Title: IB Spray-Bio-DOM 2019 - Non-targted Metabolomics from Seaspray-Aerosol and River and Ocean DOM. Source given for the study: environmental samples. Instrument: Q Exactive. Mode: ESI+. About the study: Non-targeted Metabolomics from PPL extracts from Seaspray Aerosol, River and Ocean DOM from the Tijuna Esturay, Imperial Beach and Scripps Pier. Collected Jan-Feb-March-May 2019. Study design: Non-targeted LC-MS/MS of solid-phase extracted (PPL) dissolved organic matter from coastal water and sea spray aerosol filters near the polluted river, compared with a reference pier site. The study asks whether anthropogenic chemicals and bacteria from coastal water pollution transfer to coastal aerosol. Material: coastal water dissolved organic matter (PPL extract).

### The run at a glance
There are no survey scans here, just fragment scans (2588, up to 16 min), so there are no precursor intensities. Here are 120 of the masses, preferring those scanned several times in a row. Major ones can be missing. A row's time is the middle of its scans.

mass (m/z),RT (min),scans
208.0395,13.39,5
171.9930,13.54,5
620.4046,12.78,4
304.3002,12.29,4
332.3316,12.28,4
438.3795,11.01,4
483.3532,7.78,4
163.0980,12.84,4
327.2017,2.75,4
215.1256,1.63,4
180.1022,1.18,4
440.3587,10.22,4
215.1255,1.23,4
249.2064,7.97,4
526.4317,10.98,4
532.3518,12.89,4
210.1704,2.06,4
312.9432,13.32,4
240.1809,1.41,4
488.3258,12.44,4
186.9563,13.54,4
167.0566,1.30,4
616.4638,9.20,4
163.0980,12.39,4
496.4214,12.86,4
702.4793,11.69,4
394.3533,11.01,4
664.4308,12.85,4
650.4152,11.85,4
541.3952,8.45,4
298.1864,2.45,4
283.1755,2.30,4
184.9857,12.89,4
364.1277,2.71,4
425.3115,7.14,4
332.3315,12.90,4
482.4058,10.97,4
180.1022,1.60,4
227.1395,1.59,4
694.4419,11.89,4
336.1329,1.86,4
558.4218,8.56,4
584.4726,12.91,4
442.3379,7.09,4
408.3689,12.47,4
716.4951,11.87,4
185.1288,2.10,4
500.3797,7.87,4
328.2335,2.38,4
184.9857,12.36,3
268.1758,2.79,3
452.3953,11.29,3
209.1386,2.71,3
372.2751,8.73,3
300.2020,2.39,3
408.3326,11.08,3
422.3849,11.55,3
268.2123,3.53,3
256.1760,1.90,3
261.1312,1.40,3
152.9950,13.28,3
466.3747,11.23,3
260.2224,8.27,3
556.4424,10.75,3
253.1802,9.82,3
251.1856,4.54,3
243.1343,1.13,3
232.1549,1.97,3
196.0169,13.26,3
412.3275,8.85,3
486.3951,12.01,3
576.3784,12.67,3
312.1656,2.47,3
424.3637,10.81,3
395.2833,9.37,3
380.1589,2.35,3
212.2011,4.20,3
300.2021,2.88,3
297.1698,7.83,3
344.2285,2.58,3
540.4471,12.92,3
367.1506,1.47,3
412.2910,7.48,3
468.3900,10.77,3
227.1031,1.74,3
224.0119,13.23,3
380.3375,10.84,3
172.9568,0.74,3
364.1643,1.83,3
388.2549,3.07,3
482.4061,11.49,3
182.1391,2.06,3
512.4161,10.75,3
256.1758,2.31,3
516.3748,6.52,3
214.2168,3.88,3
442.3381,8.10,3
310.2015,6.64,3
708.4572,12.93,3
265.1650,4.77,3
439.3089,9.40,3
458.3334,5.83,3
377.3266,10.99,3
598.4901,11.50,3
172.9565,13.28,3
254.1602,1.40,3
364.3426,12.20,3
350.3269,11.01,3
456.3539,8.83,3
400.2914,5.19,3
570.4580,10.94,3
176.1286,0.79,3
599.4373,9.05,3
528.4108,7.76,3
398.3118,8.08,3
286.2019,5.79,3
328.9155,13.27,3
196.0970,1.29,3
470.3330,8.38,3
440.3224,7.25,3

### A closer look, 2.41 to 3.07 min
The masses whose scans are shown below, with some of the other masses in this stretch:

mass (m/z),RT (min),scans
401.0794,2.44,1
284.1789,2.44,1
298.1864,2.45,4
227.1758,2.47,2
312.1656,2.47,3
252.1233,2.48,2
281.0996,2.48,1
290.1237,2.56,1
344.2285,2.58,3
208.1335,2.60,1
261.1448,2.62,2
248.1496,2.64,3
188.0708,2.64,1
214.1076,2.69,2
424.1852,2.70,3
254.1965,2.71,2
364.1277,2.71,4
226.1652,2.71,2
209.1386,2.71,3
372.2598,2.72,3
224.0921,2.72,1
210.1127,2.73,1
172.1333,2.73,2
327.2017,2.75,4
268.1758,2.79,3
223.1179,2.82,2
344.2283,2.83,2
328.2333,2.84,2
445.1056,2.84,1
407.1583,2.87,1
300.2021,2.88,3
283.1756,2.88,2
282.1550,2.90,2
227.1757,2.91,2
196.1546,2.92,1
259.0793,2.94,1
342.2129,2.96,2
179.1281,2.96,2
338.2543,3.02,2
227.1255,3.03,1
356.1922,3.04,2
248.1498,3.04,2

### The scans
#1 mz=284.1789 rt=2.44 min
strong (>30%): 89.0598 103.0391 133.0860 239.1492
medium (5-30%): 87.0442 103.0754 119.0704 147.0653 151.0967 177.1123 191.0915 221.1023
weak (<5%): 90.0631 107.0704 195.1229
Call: [M+H]+ of C12H26O7; best candidate, uncertain: Hexaethylene glycol, OCCOCCOCCOCCOCCOCCO. The selected precursor is its M+1 isotope peak. Confidence 0.53.

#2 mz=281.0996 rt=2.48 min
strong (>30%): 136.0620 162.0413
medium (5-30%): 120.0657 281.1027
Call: [M+H]+ of C10H12N6O4; best candidate, uncertain: 3-hydroxy-2-(7H-purin-6-ylcarbamoylamino)butanoic acid, CC(O)C(NC(=O)Nc1ncnc2nc[nH]c12)C(=O)O. Confidence 0.66.
Fragment ions: m/z 281.1027 precursor; m/z 162.0413 C6H4N5O+ (C4H9NO3 lost); m/z 136.0620 C5H6N5+ (C5H7NO4 lost); m/z 120.0657 C4H10NO3+ (C6H3N5O lost)
Ranked candidates for C10H12N6O4 [M+H]+: 0.66 3-hydroxy-2-(7H-purin-6-ylcarbamoylamino)butanoic acid, CC(O)C(NC(=O)Nc1ncnc2nc[nH]c12)C(=O)O; 0.34 none of these

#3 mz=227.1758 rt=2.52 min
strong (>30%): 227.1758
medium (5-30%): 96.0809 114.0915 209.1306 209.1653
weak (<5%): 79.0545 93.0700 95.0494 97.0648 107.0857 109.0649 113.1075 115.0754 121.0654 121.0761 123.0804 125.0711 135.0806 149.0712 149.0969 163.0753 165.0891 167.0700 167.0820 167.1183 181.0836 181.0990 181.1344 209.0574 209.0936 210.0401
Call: Composition C12H23N2O2+; not identified further. Confidence 1.00.
Fragment ions: m/z 227.1758 precursor; m/z 209.1653 C12H21N2O+ (H2O lost); m/z 181.1344 C10H17N2O+ (C2H6O lost); m/z 167.1183 C9H15N2O+ (C3H8O lost); m/z 149.0969 C10H13O+; m/z 135.0806 C9H11O+; m/z 125.0711 C6H9N2O+ (C6H14O lost); m/z 123.0804 C8H11O+ (C4H12N2O lost); m/z 121.0761 C7H9N2+; m/z 121.0654 C8H9O+; m/z 115.0754 C6H11O2+ (C6H12N2 lost); m/z 114.0915 C6H12NO+ (C6H11NO lost); m/z 113.1075 C6H13N2+ (C6H10O2 lost); m/z 109.0649 C7H9O+ (C5H14N2O lost); m/z 107.0857 C8H11+ (C4H12N2O2 lost); m/z 97.0648 C6H9O+ (C6H14N2O lost); m/z 96.0809 C6H10N+ (C6H13NO2 lost); m/z 95.0494 C6H7O+ (C6H16N2O lost); m/z 93.0700 C7H9+ (C5H14N2O2 lost); m/z 79.0545 C6H7+ (C6H16N2O2 lost)

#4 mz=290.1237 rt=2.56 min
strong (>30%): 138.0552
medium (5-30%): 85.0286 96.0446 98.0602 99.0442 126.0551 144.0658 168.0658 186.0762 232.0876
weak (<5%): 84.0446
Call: Composition C12H20NO7+; not identified further. Confidence 1.00. Likely class: Organooxygen compounds.
Fragment ions: m/z 186.0762 C8H12NO4+ (C4H8O3 lost); m/z 168.0658 C8H10NO3+ (C4H10O4 lost); m/z 144.0658 C6H10NO3+ (C6H10O4 lost); m/z 138.0552 C7H8NO2+ (C5H12O5 lost); m/z 126.0551 C6H8NO2+ (C6H12O5 lost); m/z 99.0442 C5H7O2+ (C7H13NO5 lost); m/z 98.0602 C5H8NO+ (C7H12O6 lost); m/z 96.0446 C5H6NO+ (C7H14O6 lost); m/z 85.0286 C4H5O2+; m/z 84.0446 C4H6NO+

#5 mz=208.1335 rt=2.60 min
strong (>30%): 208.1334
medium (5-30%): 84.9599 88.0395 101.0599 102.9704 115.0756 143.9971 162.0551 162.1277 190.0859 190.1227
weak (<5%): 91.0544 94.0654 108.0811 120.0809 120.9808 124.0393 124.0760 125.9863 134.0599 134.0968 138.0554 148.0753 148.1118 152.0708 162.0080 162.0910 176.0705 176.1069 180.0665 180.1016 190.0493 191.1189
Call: Best ion formula, uncertain: C12H18NO2+.

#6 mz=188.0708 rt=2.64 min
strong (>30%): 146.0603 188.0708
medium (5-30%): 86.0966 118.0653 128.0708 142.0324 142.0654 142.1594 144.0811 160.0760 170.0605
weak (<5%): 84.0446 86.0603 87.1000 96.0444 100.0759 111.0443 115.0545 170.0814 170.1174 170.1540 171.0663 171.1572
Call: Composition C11H10NO2+; not identified further. May be an in-source fragment. Confidence 1.00.
Fragment ions: m/z 188.0708 precursor; m/z 170.0605 C11H8NO+ (H2O lost); m/z 160.0760 C10H10NO+ (CO lost); m/z 146.0603 C9H8NO+ (C2H2O lost); m/z 144.0811 C10H10N+ (CO2 lost); m/z 142.0654 C10H8N+ (CH2O2 lost); m/z 118.0653 C8H8N+ (C3H2O2 lost); m/z 115.0545 C9H7+ (C2H3NO2 lost); m/z 111.0443 C6H7O2+ (C5H3N lost); m/z 96.0444 C5H6NO+ (C6H4O lost); m/z 84.0446 C4H6NO+ (C7H4O lost)

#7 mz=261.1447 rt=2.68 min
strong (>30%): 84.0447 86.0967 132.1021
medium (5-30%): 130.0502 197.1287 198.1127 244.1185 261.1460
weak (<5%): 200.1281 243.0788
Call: [M+H]+, C11H20N2O5, CC(C)CC(N=C(O)CCC(N)C(=O)O)C(=O)O, gamma-Glutamylleucine [level 2] No standard was run, so an isomer is possible. Belongs to Organic acids and derivatives / Carboxylic acids and derivatives.
Fragment ions: m/z 261.1460 precursor; m/z 244.1185 C11H18NO5+ (NH3 lost); m/z 198.1127 C10H16NO3+ (CH5NO2 lost); m/z 132.1021 C6H14NO2+ (C5H7NO3 lost); m/z 130.0502 C5H8NO3+ (C6H13NO2 lost); m/z 86.0967 C5H12N+ (C6H9NO5 lost); m/z 84.0447 C4H6NO+ (C7H15NO4 lost)

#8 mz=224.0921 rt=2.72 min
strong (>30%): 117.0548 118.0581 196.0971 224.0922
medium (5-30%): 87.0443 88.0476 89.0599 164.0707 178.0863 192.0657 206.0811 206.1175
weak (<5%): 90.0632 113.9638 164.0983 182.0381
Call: Likely formula C11H13NO4 ([M+H]+, ion C11H14NO4+). Confidence 0.78.
Fragment ions: m/z 224.0922 precursor; m/z 206.0811 C11H12NO3+ (H2O lost); m/z 196.0971 C10H14NO3+ (CO lost); m/z 192.0657 C10H10NO3+ (CH4O lost); m/z 178.0863 C10H12NO2+ (CH2O2 lost); m/z 164.0707 C9H10NO2+ (C2H4O2 lost); m/z 117.0548 C5H9O3+ (C6H5NO lost); m/z 89.0599 C4H9O2+ (C7H5NO2 lost); m/z 87.0443 C4H7O2+ (C7H7NO2 lost)

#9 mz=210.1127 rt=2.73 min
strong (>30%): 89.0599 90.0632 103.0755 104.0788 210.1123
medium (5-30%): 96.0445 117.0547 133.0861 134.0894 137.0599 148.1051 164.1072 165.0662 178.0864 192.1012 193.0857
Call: Likely formula C11H15NO3 ([M+H]+, ion C11H16NO3+). Confidence 0.86.
Fragment ions: m/z 210.1123 precursor; m/z 193.0857 C11H13O3+ (NH3 lost); m/z 178.0864 C10H12NO2+ (CH4O lost); m/z 164.1072 C10H14NO+ (CH2O2 lost); m/z 137.0599 C8H9O2+ (C3H7NO lost); m/z 117.0547 C5H9O3+ (C6H7N lost); m/z 103.0755 C5H11O2+ (C6H5NO lost); m/z 96.0445 C5H6NO+ (C6H10O2 lost)

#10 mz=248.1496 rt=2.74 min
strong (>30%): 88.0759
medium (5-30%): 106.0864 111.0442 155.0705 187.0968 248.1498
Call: Likely formula C11H21NO5 ([M+H]+, ion C11H22NO5+). Confidence 0.97.
Fragment ions: m/z 248.1498 precursor; m/z 187.0968 C9H15O4+ (C2H7NO lost); m/z 155.0705 C8H11O3+; m/z 111.0442 C6H7O2+; m/z 106.0864 C4H12NO2+ (C7H10O3 lost); m/z 88.0759 C4H10NO+ (C7H12O4 lost)
Ranked candidates for C11H21NO5 [M+H]+: 0.08 7-[bis(2-hydroxyethyl)amino]-7-oxoheptanoic acid, O=C(O)CCCCCC(=O)N(CCO)CCO; 0.06 O=C(O)CCCCCC(=O)OCCNCCO (in silico); 0.86 none of these

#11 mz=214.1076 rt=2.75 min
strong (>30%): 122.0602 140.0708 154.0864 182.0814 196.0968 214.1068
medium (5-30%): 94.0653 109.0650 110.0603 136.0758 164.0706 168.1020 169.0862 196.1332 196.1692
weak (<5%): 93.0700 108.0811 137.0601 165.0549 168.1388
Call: Likely formula C10H15NO4 ([M+H]+, ion C10H16NO4+). Confidence 0.88.
Fragment ions: m/z 214.1068 precursor; m/z 196.0968 C10H14NO3+ (H2O lost); m/z 182.0814 C9H12NO3+ (CH4O lost); m/z 169.0862 C9H13O3+ (CH3NO lost); m/z 168.1020 C9H14NO2+ (CH2O2 lost); m/z 165.0549 C9H9O3+; m/z 164.0706 C9H10NO2+; m/z 154.0864 C8H12NO2+ (C2H4O2 lost); m/z 140.0708 C7H10NO2+ (C3H6O2 lost); m/z 137.0601 C8H9O2+ (C2H7NO2 lost); m/z 136.0758 C8H10NO+ (C2H6O3 lost); m/z 122.0602 C7H8NO+ (C3H8O3 lost); m/z 110.0603 C6H8NO+ (C4H8O3 lost); m/z 109.0650 C7H9O+ (C3H7NO3 lost); m/z 108.0811 C7H10N+ (C3H6O4 lost); m/z 94.0653 C6H8N+ (C4H8O4 lost); m/z 93.0700 C7H9+ (C3H7NO4 lost)

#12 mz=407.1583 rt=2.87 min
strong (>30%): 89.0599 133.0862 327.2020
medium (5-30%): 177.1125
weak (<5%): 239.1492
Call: Likely O=S(=O)(O)OCCOCCOCCOCCOCCOCCOCCO (C14H30O11S, [M+H]+). Confidence 0.74. Likely class: Organic sulfuric acids and derivatives.
Fragment ions: m/z 327.2020 C14H31O8+ (piece *OCCOCCOCCOCCOCCOCCOCCO); m/z 239.1492 C10H23O6+ (piece *OCCOCCOCCOCCOCCO); m/z 177.1125 C8H17O4+ (piece *CCOCCOCCOCCO); m/z 133.0862 C6H13O3+ (piece *CCOCCOCCO); m/z 89.0599 C4H9O2+ (piece *CCOCCO)
Ranked candidates for C14H30O11S [M+H]+: 0.74 O=S(=O)(O)OCCOCCOCCOCCOCCOCCOCCO; 0.26 none of these

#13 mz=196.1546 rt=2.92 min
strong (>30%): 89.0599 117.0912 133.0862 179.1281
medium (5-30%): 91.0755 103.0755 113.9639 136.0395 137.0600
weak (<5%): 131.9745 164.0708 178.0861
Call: Likely 2-[2-(2-Ethoxyethoxy)ethoxy]ethanol, CCOCCOCCOCCO (C8H18O4, [M+NH4]+). Confidence 0.72. Likely class: Organooxygen compounds.
Fragment ions: m/z 179.1281 C8H19O4+ (NH3 lost); m/z 133.0862 C6H13O3+; m/z 117.0912 C6H13O2+ (piece *CCOCCOCC); m/z 103.0755 C5H11O2+ (piece *COCCOCC); m/z 91.0755 C4H11O2+ (C4H11NO2 lost); m/z 89.0599 C4H9O2+
Ranked candidates for C8H18O4 [M+NH4]+: 0.72 2-[2-(2-Ethoxyethoxy)ethoxy]ethanol, CCOCCOCCOCCO; 0.28 none of these

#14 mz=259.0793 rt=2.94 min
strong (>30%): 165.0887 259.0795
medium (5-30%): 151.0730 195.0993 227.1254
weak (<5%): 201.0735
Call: Likely formula C9H16O7 ([M+Na]+, ion C9H16NaO7+). Confidence 0.87. Likely class: Carboxylic acids and derivatives. This ion alone may not settle the call.
Fragment ions: m/z 259.0795 precursor; m/z 201.0735 C7H14NaO5+ (C2H2O2 lost); m/z 151.0730 C7H12NaO2+ (C2H4O5 lost)

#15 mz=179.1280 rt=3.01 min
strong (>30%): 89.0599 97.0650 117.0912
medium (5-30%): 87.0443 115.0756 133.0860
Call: Appears at about the same time as scan 13, and together they fit one molecule, C8H18O4, as [M+NH4]+ there and [M+H]+ here. [M+H]+ of C8H18O4; best candidate, uncertain: 2-[2-(2-Ethoxyethoxy)ethoxy]ethanol, CCOCCOCCOCCO. Confidence 0.57. Likely class: Organooxygen compounds.
Fragment ions: m/z 133.0860 C6H13O3+ (C2H6O lost); m/z 117.0912 C6H13O2+ (C2H6O2 lost); m/z 115.0756 C6H11O2+; m/z 97.0650 C6H9O+; m/z 89.0599 C4H9O2+ (C4H10O2 lost); m/z 87.0443 C4H7O2+
Ranked candidates for C8H18O4 [M+H]+: 0.57 2-[2-(2-Ethoxyethoxy)ethoxy]ethanol, CCOCCOCCOCCO; 0.10 2-(2-(2-ethoxyethoxy)ethoxy)ethanol, COCCOCCOCCOC; 0.33 none of these

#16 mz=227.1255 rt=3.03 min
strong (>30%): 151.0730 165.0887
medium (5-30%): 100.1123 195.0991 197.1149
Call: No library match. No formula scored well. Losses from the precursor: CH4O to 195.0991.

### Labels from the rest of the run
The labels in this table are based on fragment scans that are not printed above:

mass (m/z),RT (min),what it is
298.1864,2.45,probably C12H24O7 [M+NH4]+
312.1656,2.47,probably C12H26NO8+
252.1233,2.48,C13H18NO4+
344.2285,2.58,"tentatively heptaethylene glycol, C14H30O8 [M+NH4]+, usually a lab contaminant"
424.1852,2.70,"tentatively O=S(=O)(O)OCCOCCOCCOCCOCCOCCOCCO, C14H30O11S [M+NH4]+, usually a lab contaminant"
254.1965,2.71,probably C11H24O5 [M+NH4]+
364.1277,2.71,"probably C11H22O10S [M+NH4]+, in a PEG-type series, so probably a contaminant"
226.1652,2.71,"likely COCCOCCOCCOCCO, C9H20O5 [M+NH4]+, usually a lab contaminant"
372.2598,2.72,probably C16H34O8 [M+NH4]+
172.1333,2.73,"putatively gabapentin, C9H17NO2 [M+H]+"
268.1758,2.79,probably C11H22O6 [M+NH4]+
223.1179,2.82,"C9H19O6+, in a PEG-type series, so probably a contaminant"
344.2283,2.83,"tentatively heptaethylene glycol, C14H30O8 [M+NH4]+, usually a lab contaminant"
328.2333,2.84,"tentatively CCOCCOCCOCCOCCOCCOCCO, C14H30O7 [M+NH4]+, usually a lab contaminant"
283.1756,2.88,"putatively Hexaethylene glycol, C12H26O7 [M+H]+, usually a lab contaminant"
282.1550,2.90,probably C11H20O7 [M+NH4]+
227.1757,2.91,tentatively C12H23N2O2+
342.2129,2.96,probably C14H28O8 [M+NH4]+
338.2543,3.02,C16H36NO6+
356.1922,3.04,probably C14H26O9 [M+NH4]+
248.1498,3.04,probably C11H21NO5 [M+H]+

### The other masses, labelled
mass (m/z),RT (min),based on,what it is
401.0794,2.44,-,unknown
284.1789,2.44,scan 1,perhaps an isotope peak of C12H27O7+
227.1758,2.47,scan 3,C12H23N2O2+
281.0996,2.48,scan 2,"tentatively 3-hydroxy-2-(7H-purin-6-ylcarbamoylamino)butanoic acid, C10H12N6O4 [M+H]+"
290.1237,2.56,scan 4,C12H20NO7+
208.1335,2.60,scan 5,tentatively C12H18NO2+
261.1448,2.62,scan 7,"putatively gamma-Glutamylleucine or an isomer, C11H20N2O5 [M+H]+"
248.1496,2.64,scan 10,probably C11H21NO5 [M+H]+
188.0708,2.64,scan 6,C11H10NO2+
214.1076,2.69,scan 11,probably C10H15NO4 [M+H]+
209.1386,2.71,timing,"probably [M+H]+ of the molecule that gives 226.1652 (likely COCCOCCOCCOCCO), usually a lab contaminant"
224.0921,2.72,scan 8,probably C11H13NO4 [M+H]+
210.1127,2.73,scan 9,probably C11H15NO3 [M+H]+
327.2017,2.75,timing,"probably [M+H]+ of the molecule that gives 344.2283 (tentatively heptaethylene glycol), usually a lab contaminant"
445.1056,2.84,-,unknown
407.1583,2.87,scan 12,"likely O=S(=O)(O)OCCOCCOCCOCCOCCOCCOCCO, C14H30O11S [M+H]+, usually a lab contaminant"
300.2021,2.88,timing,"probably [M+NH4]+ of the molecule that gives 283.1756 (putatively Hexaethylene glycol), usually a lab contaminant"
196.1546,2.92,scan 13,"likely 2-[2-(2-Ethoxyethoxy)ethoxy]ethanol, C8H18O4 [M+NH4]+, usually a lab contaminant"
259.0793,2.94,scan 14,probably C9H16O7 [M+Na]+
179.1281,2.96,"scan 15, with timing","probably [M+H]+ of the molecule that gives 196.1546 (likely 2-[2-(2-Ethoxyethoxy)ethoxy]ethanol), usually a lab contaminant"
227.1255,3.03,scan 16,unknown

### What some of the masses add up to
- At 2.71 min, 2 masses probably come from one molecule, likely COCCOCCOCCOCCO (C9H20O5), usually a lab contaminant: 226.1652 [M+NH4]+ and 209.1386 [M+H]+.
- At 2.83 min, 2 masses probably come from one molecule, tentatively heptaethylene glycol (C14H30O8), usually a lab contaminant: 344.2283 [M+NH4]+ and 327.2017 [M+H]+.
- At 2.88 min, 2 masses probably come from one molecule, putatively Hexaethylene glycol (C12H26O7), usually a lab contaminant: 283.1756 [M+H]+ and 300.2021 [M+NH4]+.
- At 2.92 min, 2 masses probably come from one molecule, likely 2-[2-(2-Ethoxyethoxy)ethoxy]ethanol (C8H18O4), usually a lab contaminant: 196.1546 [M+NH4]+ and 179.1281 [M+H]+.